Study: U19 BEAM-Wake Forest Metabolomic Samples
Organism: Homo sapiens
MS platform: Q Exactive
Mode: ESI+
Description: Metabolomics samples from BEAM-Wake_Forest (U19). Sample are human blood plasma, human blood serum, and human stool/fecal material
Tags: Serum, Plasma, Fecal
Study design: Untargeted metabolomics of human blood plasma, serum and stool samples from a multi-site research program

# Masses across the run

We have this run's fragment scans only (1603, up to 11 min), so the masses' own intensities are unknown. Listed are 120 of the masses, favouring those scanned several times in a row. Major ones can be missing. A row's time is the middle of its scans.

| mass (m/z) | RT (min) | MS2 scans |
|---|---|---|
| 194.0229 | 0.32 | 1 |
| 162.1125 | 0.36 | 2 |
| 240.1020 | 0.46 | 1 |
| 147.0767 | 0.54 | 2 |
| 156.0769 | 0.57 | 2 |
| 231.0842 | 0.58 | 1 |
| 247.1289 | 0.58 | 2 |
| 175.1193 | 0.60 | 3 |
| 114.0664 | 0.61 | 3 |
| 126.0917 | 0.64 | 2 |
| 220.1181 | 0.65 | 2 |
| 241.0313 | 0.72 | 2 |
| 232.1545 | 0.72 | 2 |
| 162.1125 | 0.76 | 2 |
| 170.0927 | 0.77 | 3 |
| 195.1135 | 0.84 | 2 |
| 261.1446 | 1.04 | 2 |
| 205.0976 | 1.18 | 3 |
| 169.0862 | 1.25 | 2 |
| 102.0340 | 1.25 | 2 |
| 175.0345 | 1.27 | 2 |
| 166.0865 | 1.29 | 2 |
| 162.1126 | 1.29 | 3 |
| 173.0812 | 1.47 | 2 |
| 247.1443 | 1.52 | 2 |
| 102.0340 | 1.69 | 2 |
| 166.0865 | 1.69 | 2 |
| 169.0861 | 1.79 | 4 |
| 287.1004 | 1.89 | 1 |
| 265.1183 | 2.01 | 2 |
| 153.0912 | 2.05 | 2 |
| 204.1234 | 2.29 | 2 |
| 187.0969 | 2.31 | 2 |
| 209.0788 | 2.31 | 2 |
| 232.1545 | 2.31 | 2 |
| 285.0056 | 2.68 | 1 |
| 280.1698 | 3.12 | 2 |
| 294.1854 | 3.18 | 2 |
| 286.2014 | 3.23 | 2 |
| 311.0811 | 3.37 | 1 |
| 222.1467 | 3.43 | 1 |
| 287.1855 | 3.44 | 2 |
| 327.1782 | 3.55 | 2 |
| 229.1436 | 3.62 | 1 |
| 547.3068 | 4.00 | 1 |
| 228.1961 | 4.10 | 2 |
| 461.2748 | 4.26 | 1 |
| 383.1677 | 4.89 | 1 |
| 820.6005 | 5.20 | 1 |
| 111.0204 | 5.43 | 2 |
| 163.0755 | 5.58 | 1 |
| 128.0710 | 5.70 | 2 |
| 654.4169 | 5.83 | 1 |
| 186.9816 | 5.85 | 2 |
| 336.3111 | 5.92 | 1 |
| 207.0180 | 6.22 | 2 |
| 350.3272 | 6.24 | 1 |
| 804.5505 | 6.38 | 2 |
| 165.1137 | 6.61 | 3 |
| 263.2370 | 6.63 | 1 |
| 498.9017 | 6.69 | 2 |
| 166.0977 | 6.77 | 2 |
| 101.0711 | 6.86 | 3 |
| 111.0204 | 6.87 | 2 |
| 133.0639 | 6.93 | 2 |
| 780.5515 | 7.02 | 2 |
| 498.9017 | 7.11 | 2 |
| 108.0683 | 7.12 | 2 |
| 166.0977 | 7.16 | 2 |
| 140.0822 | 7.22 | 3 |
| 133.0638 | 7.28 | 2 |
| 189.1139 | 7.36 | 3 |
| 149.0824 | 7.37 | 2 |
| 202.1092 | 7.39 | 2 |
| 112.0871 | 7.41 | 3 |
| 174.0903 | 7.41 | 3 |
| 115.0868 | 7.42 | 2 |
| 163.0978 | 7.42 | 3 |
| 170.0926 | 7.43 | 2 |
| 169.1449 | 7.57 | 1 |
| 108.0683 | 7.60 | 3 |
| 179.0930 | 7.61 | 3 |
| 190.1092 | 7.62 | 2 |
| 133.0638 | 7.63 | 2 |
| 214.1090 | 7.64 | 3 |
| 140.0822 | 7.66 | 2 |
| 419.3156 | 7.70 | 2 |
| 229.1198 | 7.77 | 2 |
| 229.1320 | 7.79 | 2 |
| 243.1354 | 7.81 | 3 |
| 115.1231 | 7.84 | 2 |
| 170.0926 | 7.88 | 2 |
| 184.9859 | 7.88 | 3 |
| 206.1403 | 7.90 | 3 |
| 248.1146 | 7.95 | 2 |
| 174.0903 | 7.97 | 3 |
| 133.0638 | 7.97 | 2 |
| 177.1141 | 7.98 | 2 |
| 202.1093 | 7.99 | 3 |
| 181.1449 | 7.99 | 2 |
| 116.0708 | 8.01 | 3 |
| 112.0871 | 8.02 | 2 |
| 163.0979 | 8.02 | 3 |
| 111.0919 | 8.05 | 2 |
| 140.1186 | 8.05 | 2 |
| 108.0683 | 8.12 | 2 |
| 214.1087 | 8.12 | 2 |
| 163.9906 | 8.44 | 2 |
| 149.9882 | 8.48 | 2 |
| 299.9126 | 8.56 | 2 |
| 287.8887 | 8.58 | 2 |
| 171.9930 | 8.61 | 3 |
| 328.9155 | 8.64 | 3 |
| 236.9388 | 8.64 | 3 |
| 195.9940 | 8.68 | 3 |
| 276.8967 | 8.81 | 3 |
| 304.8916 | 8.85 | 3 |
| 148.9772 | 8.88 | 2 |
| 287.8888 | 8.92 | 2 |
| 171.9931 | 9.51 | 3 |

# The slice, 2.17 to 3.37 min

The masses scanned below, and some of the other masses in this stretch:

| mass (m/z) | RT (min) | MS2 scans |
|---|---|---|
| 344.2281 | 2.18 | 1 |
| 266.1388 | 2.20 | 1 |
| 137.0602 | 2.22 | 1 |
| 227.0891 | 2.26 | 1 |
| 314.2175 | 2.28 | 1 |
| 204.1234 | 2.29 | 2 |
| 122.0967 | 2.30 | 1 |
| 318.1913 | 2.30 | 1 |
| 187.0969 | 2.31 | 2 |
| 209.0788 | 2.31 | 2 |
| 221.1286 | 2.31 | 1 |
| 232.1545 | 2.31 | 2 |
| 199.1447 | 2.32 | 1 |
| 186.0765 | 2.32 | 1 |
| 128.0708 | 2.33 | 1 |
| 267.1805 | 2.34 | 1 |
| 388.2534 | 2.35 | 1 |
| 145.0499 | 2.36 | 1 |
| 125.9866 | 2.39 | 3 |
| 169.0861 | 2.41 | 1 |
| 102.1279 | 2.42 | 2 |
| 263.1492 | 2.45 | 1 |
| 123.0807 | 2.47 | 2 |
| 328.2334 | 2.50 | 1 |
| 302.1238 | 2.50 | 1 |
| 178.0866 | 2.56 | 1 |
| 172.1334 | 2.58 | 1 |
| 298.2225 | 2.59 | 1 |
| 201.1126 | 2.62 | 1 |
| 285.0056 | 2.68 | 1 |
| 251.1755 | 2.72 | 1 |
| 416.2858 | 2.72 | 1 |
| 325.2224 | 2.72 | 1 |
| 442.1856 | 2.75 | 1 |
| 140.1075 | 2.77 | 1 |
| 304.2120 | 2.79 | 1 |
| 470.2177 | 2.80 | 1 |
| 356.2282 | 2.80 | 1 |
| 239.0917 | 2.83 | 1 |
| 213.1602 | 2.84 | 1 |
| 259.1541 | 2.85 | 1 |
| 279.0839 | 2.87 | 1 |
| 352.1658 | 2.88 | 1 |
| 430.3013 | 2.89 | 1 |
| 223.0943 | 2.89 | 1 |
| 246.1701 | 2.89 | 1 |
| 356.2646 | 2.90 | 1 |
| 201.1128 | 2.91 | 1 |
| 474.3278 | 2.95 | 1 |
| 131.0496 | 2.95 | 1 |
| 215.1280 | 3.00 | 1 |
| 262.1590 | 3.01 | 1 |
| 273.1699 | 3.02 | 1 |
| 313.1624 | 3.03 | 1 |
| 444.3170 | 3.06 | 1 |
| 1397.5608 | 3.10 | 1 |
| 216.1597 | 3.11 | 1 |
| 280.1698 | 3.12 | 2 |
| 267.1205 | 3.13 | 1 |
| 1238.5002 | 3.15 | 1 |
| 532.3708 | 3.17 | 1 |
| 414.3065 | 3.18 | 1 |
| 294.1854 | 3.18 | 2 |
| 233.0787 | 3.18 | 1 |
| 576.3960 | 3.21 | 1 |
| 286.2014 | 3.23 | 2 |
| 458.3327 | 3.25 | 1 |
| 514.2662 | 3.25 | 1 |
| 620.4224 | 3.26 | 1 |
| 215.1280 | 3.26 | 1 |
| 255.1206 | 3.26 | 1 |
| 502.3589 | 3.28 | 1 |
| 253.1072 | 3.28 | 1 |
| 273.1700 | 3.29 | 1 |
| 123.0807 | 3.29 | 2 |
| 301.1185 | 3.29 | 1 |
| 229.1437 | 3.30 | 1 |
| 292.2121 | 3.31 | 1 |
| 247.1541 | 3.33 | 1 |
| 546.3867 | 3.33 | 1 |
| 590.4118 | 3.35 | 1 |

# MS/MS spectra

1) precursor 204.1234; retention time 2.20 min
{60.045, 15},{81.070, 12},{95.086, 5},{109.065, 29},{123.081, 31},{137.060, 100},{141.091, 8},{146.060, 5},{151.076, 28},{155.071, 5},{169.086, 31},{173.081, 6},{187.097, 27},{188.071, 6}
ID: Ion formula C9H18NO4+; adduct and structure open. Estimated probability 1.00.
Peaks: m/z 187.097 C9H15O4+ | m/z 173.081 C8H13O4+ | m/z 169.086 C9H13O3+ | m/z 155.071 C8H11O3+ | m/z 151.076 C9H11O2+ | m/z 141.091 C8H13O2+ | m/z 137.060 C8H9O2+ | m/z 123.081 C8H11O+ | m/z 109.065 C7H9O+ | m/z 95.086 C7H11+ | m/z 81.070 C6H9+

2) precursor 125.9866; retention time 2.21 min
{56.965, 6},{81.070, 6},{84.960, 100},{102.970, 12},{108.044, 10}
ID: Reads as calcium adduct ion (CaC3H4NO2+). Estimated probability 0.65.

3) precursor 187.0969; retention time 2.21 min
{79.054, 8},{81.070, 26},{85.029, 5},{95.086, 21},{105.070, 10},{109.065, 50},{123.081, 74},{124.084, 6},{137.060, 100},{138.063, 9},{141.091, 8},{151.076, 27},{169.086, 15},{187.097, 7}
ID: Ion formula C9H15O4+; adduct and structure open. Estimated probability 1.00.
Peaks: m/z 187.097 C9H15O4+ precursor | m/z 169.086 C9H13O3+ | m/z 151.076 C9H11O2+ | m/z 141.091 C8H13O2+ | m/z 137.060 C8H9O2+ | m/z 123.081 C8H11O+ | m/z 109.065 C7H9O+ | m/z 105.070 C8H9+ | m/z 95.086 C7H11+ | m/z 85.029 C4H5O2+ | m/z 81.070 C6H9+ | m/z 79.054 C6H7+

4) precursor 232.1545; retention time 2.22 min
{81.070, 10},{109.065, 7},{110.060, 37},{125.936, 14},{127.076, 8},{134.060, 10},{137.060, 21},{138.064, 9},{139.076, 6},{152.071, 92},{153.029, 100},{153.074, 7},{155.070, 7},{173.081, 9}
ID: Tentative composition C11H22NO4+. Estimated probability 0.53.
Peaks: m/z 173.081 C8H13O4+ | m/z 155.070 C8H11O3+ | m/z 152.071 C8H10NO2+ | m/z 139.076 C8H11O2+ | m/z 137.060 C8H9O2+ | m/z 134.060 C8H8NO+ | m/z 127.076 C7H11O2+ | m/z 110.060 C6H8NO+ | m/z 109.065 C7H9O+ | m/z 81.070 C6H9+

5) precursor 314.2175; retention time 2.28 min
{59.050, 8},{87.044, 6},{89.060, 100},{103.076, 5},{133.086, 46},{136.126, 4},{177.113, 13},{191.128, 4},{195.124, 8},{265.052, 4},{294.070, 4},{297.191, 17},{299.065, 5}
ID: C13H32NO7+; most likely C13H28O7 as [M+NH4]+. No structure assigned. Estimated probability 0.98.
Peaks: m/z 297.191 C13H29O7+ | m/z 195.124 C8H19O5+ | m/z 133.086 C6H13O3+ | m/z 103.076 C5H11O2+ | m/z 89.060 C4H9O2+ | m/z 87.044 C4H7O2+ | m/z 59.050 C3H7O+

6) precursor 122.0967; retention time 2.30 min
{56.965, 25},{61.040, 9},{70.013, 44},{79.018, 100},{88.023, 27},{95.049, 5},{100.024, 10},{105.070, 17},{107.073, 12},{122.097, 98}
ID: Tentative composition C8H12N+. Possibly formed in the source. Some main peaks are unassigned, so the spectrum may be mixed.

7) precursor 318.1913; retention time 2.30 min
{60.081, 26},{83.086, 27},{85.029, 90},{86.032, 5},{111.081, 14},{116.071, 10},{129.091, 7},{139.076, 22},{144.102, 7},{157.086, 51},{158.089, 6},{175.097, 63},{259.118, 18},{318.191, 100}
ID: A weak lead: CAR 8:1;O2, C15H27NO6, [M+H]+. Estimated probability 0.53.
Peaks: m/z 318.191 C15H28NO6+ precursor | m/z 259.118 C12H19O6+ | m/z 175.097 C8H15O4+ | m/z 157.086 C8H13O3+ | m/z 144.102 C7H14NO2+ | m/z 139.076 C8H11O2+ | m/z 129.091 C7H13O2+ | m/z 116.071 C5H10NO2+ | m/z 111.081 C7H11O+ | m/z 85.029 C4H5O2+ | m/z 83.086 C6H11+ | m/z 60.081 C3H10N+

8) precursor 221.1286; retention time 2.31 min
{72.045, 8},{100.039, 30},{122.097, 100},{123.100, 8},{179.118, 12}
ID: Ion formula C12H17N2O2+; adduct and structure open. Estimated probability 1.00.
Peaks: m/z 179.118 C10H15N2O+ | m/z 122.097 C8H12N+ | m/z 100.039 C4H6NO2+ | m/z 72.045 C3H6NO+

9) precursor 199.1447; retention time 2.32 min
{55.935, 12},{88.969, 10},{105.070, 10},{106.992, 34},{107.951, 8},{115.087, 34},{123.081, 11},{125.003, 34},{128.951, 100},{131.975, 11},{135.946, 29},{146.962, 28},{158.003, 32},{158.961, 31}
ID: Tentative composition C10H19N2O2+. This ion alone may not settle the call. Some main peaks are unassigned, so the spectrum may be mixed.

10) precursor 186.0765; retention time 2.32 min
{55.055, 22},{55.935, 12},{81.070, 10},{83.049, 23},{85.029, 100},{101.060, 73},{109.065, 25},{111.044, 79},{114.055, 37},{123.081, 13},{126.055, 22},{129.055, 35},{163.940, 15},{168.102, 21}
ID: Tentative composition C8H12NO4+. Estimated probability 0.53.
Peaks: m/z 129.055 C6H9O3+ | m/z 126.055 C6H8NO2+ | m/z 114.055 C5H8NO2+ | m/z 111.044 C6H7O2+ | m/z 109.065 C7H9O+ | m/z 101.060 C5H9O2+ | m/z 85.029 C4H5O2+ | m/z 83.049 C5H7O+ | m/z 81.070 C6H9+ | m/z 55.055 C4H7+

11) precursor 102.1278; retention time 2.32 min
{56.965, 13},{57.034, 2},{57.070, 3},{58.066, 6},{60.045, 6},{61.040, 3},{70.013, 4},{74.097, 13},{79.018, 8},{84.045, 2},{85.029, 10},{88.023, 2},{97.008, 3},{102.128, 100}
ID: C6H16N+; most likely C6H15N as [M+H]+. No structure assigned.

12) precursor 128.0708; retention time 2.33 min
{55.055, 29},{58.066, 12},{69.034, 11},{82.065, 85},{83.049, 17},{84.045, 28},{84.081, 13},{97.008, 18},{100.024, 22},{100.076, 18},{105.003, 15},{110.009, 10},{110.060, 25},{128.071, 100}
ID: Ion formula C6H10NO2+; adduct and structure open. Estimated probability 1.00.
Peaks: m/z 128.071 C6H10NO2+ precursor | m/z 110.060 C6H8NO+ | m/z 100.076 C5H10NO+ | m/z 84.081 C5H10N+ | m/z 84.045 C4H6NO+ | m/z 83.049 C5H7O+ | m/z 82.065 C5H8N+ | m/z 69.034 C4H5O+ | m/z 58.066 C3H8N+ | m/z 55.055 C4H7+

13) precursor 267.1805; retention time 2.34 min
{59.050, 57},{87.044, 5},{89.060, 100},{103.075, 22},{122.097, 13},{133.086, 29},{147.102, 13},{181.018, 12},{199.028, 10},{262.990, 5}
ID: C12H27O6+; most likely C12H26O6 as [M+H]+. No structure assigned. Estimated probability 0.97.
Peaks: m/z 147.102 C7H15O3+ | m/z 133.086 C6H13O3+ | m/z 103.075 C5H11O2+ | m/z 89.060 C4H9O2+ | m/z 87.044 C4H7O2+ | m/z 59.050 C3H7O+
Ranked candidates for C12H26O6 [M+H]+: CC(O)COCCOCCOCCOCC(C)O 0.08 | CC(CO)OCCOCCOCCOC(C)CO 0.05 | OCCCOCCOCCOCCOCCCO 0.05 | CC(CO)OCC(C)OCCOCCOCCO (in silico) 0.04 | CC(O)COC(C)COCCOCCOCCO (in silico) 0.03 | none of these 0.75

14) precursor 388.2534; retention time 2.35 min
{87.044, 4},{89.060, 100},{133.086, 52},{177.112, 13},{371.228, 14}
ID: [M+NH4]+ of C16H34O9, probably Octaethylene glycol, OCCOCCOCCOCCOCCOCCOCCOCCO. Estimated probability 0.75. Class: Organooxygen compounds.
Peaks: m/z 371.228 C16H35O9+ | m/z 177.112 C8H17O4+ from *CCOCCOCCOCCO | m/z 133.086 C6H13O3+ from *CCOCCOCCO | m/z 89.060 C4H9O2+ from *CCOCCO | m/z 87.044 C4H7O2+
Ranked candidates for C16H34O9 [M+NH4]+: Octaethylene glycol, OCCOCCOCCOCCOCCOCCOCCOCCO 0.75 | none of these 0.25

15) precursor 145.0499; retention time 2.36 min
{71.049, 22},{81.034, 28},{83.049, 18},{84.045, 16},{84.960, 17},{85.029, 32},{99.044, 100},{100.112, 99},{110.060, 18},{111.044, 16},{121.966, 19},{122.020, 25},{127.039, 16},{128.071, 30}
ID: Ion formula C6H9O4+; adduct and structure open.

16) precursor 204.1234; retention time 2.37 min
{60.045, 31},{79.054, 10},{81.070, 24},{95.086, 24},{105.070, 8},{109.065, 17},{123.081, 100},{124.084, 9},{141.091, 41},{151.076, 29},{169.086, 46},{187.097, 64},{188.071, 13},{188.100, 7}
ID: Ion formula C9H18NO4+; adduct and structure open. Estimated probability 1.00.
Peaks: m/z 187.097 C9H15O4+ | m/z 169.086 C9H13O3+ | m/z 151.076 C9H11O2+ | m/z 141.091 C8H13O2+ | m/z 123.081 C8H11O+ | m/z 109.065 C7H9O+ | m/z 105.070 C8H9+ | m/z 95.086 C7H11+ | m/z 81.070 C6H9+ | m/z 79.054 C6H7+

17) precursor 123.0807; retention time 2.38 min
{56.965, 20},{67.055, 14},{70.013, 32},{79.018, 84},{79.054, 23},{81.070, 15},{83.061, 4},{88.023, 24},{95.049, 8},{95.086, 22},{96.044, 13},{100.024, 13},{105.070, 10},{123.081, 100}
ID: C8H11O+; most likely C8H10O as [M+H]+. No structure assigned. Estimated probability 0.97.
Peaks: m/z 123.081 C8H11O+ precursor | m/z 105.070 C8H9+ | m/z 95.086 C7H11+ | m/z 95.049 C6H7O+ | m/z 81.070 C6H9+ | m/z 79.054 C6H7+ | m/z 79.018 C5H3O+ | m/z 67.055 C5H7+

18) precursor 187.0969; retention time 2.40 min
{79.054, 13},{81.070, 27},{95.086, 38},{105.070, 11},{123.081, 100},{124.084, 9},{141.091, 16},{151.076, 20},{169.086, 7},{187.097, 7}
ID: Ion formula C9H15O4+; adduct and structure open. Estimated probability 1.00.
Peaks: m/z 187.097 C9H15O4+ precursor | m/z 169.086 C9H13O3+ | m/z 151.076 C9H11O2+ | m/z 141.091 C8H13O2+ | m/z 123.081 C8H11O+ | m/z 105.070 C8H9+ | m/z 95.086 C7H11+ | m/z 81.070 C6H9+ | m/z 79.054 C6H7+

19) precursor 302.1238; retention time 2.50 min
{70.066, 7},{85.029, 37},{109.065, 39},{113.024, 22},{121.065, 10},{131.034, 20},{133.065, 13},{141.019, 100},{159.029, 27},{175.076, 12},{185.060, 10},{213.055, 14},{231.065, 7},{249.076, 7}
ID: Ion formula C13H20NO7+; adduct and structure open. Estimated probability 1.00. Class: Organooxygen compounds.
Peaks: m/z 249.076 C13H13O5+ | m/z 231.065 C13H11O4+ | m/z 213.055 C13H9O3+ | m/z 185.060 C12H9O2+ | m/z 175.076 C11H11O2+ | m/z 159.029 C6H7O5+ | m/z 141.019 C6H5O4+ | m/z 133.065 C9H9O+ | m/z 131.034 C5H7O4+ | m/z 121.065 C8H9O+ | m/z 113.024 C5H5O3+ | m/z 109.065 C7H9O+ | m/z 85.029 C4H5O2+

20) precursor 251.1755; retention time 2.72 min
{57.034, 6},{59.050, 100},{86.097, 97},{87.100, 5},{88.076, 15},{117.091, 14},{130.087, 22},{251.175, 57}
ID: Ion formula C14H23N2O2+; adduct and structure open. Estimated probability 1.00.
Peaks: m/z 251.175 C14H23N2O2+ precursor | m/z 130.087 C6H12NO2+ | m/z 117.091 C6H13O2+ | m/z 88.076 C4H10NO+ | m/z 86.097 C5H12N+ | m/z 59.050 C3H7O+ | m/z 57.034 C3H5O+
Ranked candidates for C14H22N2O2 [M+H]+: Lidocaine-N-Oxide, CC[N+]([O-])(CC)CC(=O)Nc1c(C)cccc1C 0.13 | none of these 0.87

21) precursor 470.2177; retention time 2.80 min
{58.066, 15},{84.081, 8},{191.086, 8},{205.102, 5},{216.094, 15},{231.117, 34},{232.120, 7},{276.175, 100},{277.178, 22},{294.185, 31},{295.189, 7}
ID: C26H32NO7+; most likely C26H31NO7 as [M+H]+. No structure assigned. Estimated probability 0.93. Class: Organooxygen compounds.
Peaks: m/z 294.185 C20H24NO+ | m/z 276.175 C20H22N+ | m/z 231.117 C18H15+ | m/z 216.094 C17H12+• | m/z 205.102 C16H13+ | m/z 191.086 C15H11+ | m/z 84.081 C5H10N+ | m/z 58.066 C3H8N+
Ranked candidates for C26H31NO7 [M+H]+: CN(C)CCC=C1c2ccccc2CC(OC2OC(C(=O)O)C(O)C(O)C2O)c2ccccc21 (in silico) 0.18 | C[N+](C)(CCC=C1c2ccccc2CC(O)c2ccccc21)C1OC(C(=O)[O-])C(O)C(O)C1O 0.09 | none of these 0.73

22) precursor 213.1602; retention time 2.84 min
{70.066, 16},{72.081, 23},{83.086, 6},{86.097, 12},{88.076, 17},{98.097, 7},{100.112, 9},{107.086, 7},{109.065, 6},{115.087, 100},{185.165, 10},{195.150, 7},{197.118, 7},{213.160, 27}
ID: Ion formula C11H21N2O2+; adduct and structure open. Estimated probability 1.00.
Peaks: m/z 213.160 C11H21N2O2+ precursor | m/z 195.150 C11H19N2O+ | m/z 185.165 C10H21N2O+ | m/z 115.087 C5H11N2O+ | m/z 109.065 C7H9O+ | m/z 107.086 C8H11+ | m/z 100.112 C6H14N+ | m/z 98.097 C6H12N+ | m/z 88.076 C4H10NO+ | m/z 86.097 C5H12N+ | m/z 83.086 C6H11+ | m/z 72.081 C4H10N+ | m/z 70.066 C4H8N+
Ranked candidates for C11H20N2O2 [M+H]+: CCCCCC(=O)NC1CCCNC1=O (in silico) 0.12 | none of these 0.88

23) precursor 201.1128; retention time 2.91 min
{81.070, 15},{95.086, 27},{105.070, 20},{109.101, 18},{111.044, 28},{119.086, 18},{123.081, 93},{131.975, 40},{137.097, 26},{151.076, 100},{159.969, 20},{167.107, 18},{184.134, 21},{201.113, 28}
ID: C10H17O4+; most likely C10H16O4 as [M+H]+. No structure assigned. Estimated probability 0.92.
Peaks: m/z 201.113 C10H17O4+ precursor | m/z 151.076 C9H11O2+ | m/z 137.097 C9H13O+ | m/z 123.081 C8H11O+ | m/z 119.086 C9H11+ | m/z 111.044 C6H7O2+ | m/z 109.101 C8H13+ | m/z 105.070 C8H9+ | m/z 95.086 C7H11+ | m/z 81.070 C6H9+

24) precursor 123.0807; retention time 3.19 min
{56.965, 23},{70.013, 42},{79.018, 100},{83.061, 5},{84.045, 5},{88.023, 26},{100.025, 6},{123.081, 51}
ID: C8H11O+; most likely C8H10O as [M+H]+. No structure assigned. Estimated probability 0.99.
Peaks: m/z 123.081 C8H11O+ precursor | m/z 79.018 C5H3O+

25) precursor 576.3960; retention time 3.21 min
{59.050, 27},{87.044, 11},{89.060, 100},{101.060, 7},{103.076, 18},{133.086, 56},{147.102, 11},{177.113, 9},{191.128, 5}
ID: C26H58NO12+; most likely C26H54O12 as [M+NH4]+. No structure assigned. Estimated probability 0.98.
Peaks: m/z 191.128 C9H19O4+ | m/z 177.113 C8H17O4+ | m/z 147.102 C7H15O3+ | m/z 133.086 C6H13O3+ | m/z 103.076 C5H11O2+ | m/z 101.060 C5H9O2+ | m/z 89.060 C4H9O2+ | m/z 87.044 C4H7O2+ | m/z 59.050 C3H7O+
Ranked candidates for C26H54O12 [M+NH4]+: COCCOCCOCCOCCOCCOCCOCCOCCOCCOCCOCCOC(C)C 0.21 | CCCOCCOCCOCCOCCOCCOCCOCCOCCOCCOCCOCCOC 0.09 | CCCOCCOCCOCCOCC(COCCOCCOCCOC)OCCOCCOCCOC 0.04 | none of these 0.66

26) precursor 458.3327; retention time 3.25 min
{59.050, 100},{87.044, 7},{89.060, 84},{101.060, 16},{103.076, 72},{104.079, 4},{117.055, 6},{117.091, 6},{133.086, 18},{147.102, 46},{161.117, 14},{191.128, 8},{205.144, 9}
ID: C21H48NO9+; most likely C21H44O9 as [M+NH4]+. No structure assigned. Estimated probability 0.96.
Peaks: m/z 205.144 C10H21O4+ | m/z 191.128 C9H19O4+ | m/z 161.117 C8H17O3+ | m/z 147.102 C7H15O3+ | m/z 133.086 C6H13O3+ | m/z 117.091 C6H13O2+ | m/z 117.055 C5H9O3+ | m/z 103.076 C5H11O2+ | m/z 101.060 C5H9O2+ | m/z 89.060 C4H9O2+ | m/z 87.044 C4H7O2+ | m/z 59.050 C3H7O+
Ranked candidates for C21H44O9 [M+NH4]+: CCCCOCCOCCOCCOCCOCCOCCOCCOCCOC 0.17 | none of these 0.83

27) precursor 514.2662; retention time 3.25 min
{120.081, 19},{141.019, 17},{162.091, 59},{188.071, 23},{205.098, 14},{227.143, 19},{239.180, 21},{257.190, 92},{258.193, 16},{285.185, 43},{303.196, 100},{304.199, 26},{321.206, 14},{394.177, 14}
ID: Ion formula C25H40NO10+; adduct and structure open. Estimated probability 0.98.
Peaks: m/z 394.177 C24H26O5+• | m/z 321.206 C19H29O4+ | m/z 303.196 C19H27O3+ | m/z 285.185 C19H25O2+ | m/z 257.190 C18H25O+ | m/z 239.180 C18H23+ | m/z 227.143 C16H19O+ | m/z 188.071 C11H10NO2+ | m/z 162.091 C10H12NO+ | m/z 141.019 C6H5O4+

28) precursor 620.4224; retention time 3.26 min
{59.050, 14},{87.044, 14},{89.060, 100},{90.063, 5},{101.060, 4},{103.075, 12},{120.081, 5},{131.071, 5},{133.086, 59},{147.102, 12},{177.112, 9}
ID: C28H62NO13+; most likely C28H58O13 as [M+NH4]+. No structure assigned. Estimated probability 0.95.
Peaks: m/z 177.112 C8H17O4+ | m/z 147.102 C7H15O3+ | m/z 133.086 C6H13O3+ | m/z 131.071 C6H11O3+ | m/z 103.075 C5H11O2+ | m/z 101.060 C5H9O2+ | m/z 89.060 C4H9O2+ | m/z 87.044 C4H7O2+ | m/z 59.050 C3H7O+

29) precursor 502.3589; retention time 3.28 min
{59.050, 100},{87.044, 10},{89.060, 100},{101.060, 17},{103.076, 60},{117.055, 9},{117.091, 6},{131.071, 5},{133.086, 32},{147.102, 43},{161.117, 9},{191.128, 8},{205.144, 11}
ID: C23H52NO10+; most likely C23H48O10 as [M+NH4]+. No structure assigned. Estimated probability 0.97.
Peaks: m/z 205.144 C10H21O4+ | m/z 191.128 C9H19O4+ | m/z 161.117 C8H17O3+ | m/z 147.102 C7H15O3+ | m/z 133.086 C6H13O3+ | m/z 131.071 C6H11O3+ | m/z 117.091 C6H13O2+ | m/z 117.055 C5H9O3+ | m/z 103.076 C5H11O2+ | m/z 101.060 C5H9O2+ | m/z 89.060 C4H9O2+ | m/z 87.044 C4H7O2+ | m/z 59.050 C3H7O+
Ranked candidates for C23H48O10 [M+NH4]+: CCCCOCCOCCOCCOCCOCCOCCOCCOCCOCCOC 0.20 | none of these 0.80

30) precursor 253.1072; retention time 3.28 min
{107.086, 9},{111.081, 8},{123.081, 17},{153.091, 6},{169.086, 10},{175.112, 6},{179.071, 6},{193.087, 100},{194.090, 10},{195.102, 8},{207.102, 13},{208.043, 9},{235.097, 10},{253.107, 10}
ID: C13H17O5+; most likely C13H16O5 as [M+H]+. No structure assigned. Estimated probability 0.81.
Peaks: m/z 253.107 C13H17O5+ precursor | m/z 235.097 C13H15O4+ | m/z 207.102 C12H15O3+ | m/z 195.102 C11H15O3+ | m/z 193.087 C11H13O3+ | m/z 179.071 C10H11O3+ | m/z 175.112 C12H15O+ | m/z 169.086 C9H13O3+ | m/z 153.091 C9H13O2+ | m/z 123.081 C8H11O+ | m/z 111.081 C7H11O+ | m/z 107.086 C8H11+

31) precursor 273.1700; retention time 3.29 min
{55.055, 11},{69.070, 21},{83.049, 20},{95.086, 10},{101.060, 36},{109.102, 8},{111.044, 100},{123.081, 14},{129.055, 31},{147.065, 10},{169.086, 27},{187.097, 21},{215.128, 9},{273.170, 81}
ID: Ion formula C14H25O5+; adduct and structure open. Estimated probability 0.98.
Peaks: m/z 273.170 C14H25O5+ precursor | m/z 215.128 C11H19O4+ | m/z 187.097 C9H15O4+ | m/z 169.086 C9H13O3+ | m/z 147.065 C6H11O4+ | m/z 129.055 C6H9O3+ | m/z 123.081 C8H11O+ | m/z 111.044 C6H7O2+ | m/z 109.102 C8H13+ | m/z 101.060 C5H9O2+ | m/z 95.086 C7H11+ | m/z 83.049 C5H7O+ | m/z 69.070 C5H9+ | m/z 55.055 C4H7+

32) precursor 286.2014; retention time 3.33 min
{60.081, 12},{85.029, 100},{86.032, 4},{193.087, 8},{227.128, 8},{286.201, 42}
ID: Ion formula C15H28NO4+; adduct and structure open. Estimated probability 1.00.
Peaks: m/z 286.201 C15H28NO4+ precursor | m/z 227.128 C12H19O4+ | m/z 85.029 C4H5O2+ | m/z 60.081 C3H10N+

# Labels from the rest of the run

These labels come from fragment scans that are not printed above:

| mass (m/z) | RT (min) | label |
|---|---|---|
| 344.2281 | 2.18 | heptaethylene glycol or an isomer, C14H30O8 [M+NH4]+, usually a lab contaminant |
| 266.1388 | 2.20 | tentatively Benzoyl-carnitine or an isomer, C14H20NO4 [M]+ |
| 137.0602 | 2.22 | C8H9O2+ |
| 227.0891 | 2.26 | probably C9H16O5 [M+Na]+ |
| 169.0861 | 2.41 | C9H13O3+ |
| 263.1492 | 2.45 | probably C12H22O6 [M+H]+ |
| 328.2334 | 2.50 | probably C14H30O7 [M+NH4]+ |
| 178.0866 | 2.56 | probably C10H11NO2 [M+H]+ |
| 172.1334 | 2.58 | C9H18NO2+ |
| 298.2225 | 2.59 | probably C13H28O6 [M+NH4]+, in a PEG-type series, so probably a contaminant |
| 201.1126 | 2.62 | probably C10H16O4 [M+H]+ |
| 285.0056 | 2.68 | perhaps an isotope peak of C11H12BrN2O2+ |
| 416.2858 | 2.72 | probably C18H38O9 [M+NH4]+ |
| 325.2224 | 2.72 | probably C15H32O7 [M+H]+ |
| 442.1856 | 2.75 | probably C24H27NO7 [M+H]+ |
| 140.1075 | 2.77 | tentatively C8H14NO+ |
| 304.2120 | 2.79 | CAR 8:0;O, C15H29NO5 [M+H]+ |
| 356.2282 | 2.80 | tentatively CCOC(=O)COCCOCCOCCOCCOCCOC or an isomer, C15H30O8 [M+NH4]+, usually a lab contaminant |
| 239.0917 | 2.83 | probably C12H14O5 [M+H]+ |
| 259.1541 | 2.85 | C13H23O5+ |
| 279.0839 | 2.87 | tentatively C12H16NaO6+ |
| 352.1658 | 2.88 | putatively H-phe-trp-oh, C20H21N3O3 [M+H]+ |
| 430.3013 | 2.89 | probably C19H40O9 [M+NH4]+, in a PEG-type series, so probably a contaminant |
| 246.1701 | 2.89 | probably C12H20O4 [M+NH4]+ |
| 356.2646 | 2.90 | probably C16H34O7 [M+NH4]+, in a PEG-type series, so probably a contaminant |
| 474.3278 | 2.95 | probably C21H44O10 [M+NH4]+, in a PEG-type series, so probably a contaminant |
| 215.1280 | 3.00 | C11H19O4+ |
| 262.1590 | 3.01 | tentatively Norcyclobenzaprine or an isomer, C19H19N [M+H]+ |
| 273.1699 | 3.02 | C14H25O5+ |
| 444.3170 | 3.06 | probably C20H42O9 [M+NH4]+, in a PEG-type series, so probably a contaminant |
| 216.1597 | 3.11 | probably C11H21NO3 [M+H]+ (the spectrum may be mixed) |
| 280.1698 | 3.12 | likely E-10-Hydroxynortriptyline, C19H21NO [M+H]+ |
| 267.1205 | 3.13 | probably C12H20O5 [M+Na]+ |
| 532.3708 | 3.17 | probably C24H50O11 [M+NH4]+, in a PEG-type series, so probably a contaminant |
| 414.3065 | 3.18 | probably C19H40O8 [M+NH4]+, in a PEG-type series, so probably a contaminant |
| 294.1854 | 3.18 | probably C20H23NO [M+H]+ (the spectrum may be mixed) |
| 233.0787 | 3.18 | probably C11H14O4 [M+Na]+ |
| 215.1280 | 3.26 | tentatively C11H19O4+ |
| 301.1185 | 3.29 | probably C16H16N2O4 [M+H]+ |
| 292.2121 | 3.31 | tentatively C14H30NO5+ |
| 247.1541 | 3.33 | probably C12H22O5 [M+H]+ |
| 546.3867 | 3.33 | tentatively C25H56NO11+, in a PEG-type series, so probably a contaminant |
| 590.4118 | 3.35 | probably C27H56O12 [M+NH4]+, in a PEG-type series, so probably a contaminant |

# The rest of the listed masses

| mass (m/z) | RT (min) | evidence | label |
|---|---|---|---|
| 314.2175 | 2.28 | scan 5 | probably C13H28O7 [M+NH4]+ |
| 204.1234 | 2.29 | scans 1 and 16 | C9H18NO4+ |
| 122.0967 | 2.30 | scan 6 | tentatively C8H12N+ (the spectrum may be mixed) |
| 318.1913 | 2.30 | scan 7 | tentatively CAR 8:1;O2, C15H27NO6 [M+H]+ |
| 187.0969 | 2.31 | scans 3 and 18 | C9H15O4+ |
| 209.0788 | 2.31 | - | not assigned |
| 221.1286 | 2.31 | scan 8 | C12H17N2O2+ |
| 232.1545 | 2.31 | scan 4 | tentatively C11H22NO4+ |
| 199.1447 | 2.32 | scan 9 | tentatively C10H19N2O2+ (the spectrum may be mixed) |
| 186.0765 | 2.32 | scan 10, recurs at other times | tentatively C8H12NO4+ (perhaps background, or a peak's tail) |
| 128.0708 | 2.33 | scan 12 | C6H10NO2+ |
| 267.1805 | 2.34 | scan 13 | probably C12H26O6 [M+H]+ |
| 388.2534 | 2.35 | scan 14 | likely Octaethylene glycol, C16H34O9 [M+NH4]+, usually a lab contaminant |
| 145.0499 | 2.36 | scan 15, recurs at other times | probably C6H9O4+ (perhaps background, or a peak's tail) |
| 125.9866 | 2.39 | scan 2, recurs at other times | probably a calcium adduct ion (perhaps background, or a peak's tail) |
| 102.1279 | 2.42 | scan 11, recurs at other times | probably C6H15N [M+H]+ (perhaps background, or a peak's tail) |
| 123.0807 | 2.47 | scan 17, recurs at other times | probably C8H10O [M+H]+ (perhaps background, or a peak's tail) |
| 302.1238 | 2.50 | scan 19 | C13H20NO7+ |
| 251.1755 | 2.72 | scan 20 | C14H23N2O2+ |
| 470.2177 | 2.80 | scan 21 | probably C26H31NO7 [M+H]+ |
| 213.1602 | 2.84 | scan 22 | C11H21N2O2+ |
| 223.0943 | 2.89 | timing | probably [M+Na]+ of the molecule that gives 201.1128 (C10H16O4) |
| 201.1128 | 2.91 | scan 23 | probably C10H16O4 [M+H]+ |
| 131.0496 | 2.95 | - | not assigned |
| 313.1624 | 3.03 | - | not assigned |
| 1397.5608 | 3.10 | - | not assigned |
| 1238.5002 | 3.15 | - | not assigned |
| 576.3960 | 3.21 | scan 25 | probably C26H54O12 [M+NH4]+, in a PEG-type series, so probably a contaminant |
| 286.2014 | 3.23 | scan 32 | C15H28NO4+ |
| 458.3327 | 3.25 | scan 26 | probably C21H44O9 [M+NH4]+, in a PEG-type series, so probably a contaminant |
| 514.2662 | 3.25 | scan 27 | C25H40NO10+ |
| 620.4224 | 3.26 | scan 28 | probably C28H58O13 [M+NH4]+, in a PEG-type series, so probably a contaminant |
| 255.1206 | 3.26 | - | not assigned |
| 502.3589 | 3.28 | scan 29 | probably C23H48O10 [M+NH4]+, in a PEG-type series, so probably a contaminant |
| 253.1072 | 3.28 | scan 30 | probably C13H16O5 [M+H]+ |
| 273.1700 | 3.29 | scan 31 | C14H25O5+ |
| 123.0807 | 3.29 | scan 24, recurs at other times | probably C8H10O [M+H]+ (perhaps background, or a peak's tail) |
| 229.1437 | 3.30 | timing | probably [M+H-H2O]+ of the molecule that gives 247.1541 (C12H22O5) |

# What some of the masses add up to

- At 2.91 min, 2 masses probably come from one molecule, C10H16O4: 201.1128 [M+H]+ and 223.0943 [M+Na]+.
- At 3.33 min, 2 masses probably come from one molecule, C12H22O5: 247.1541 [M+H]+ and 229.1437 [M+H-H2O]+.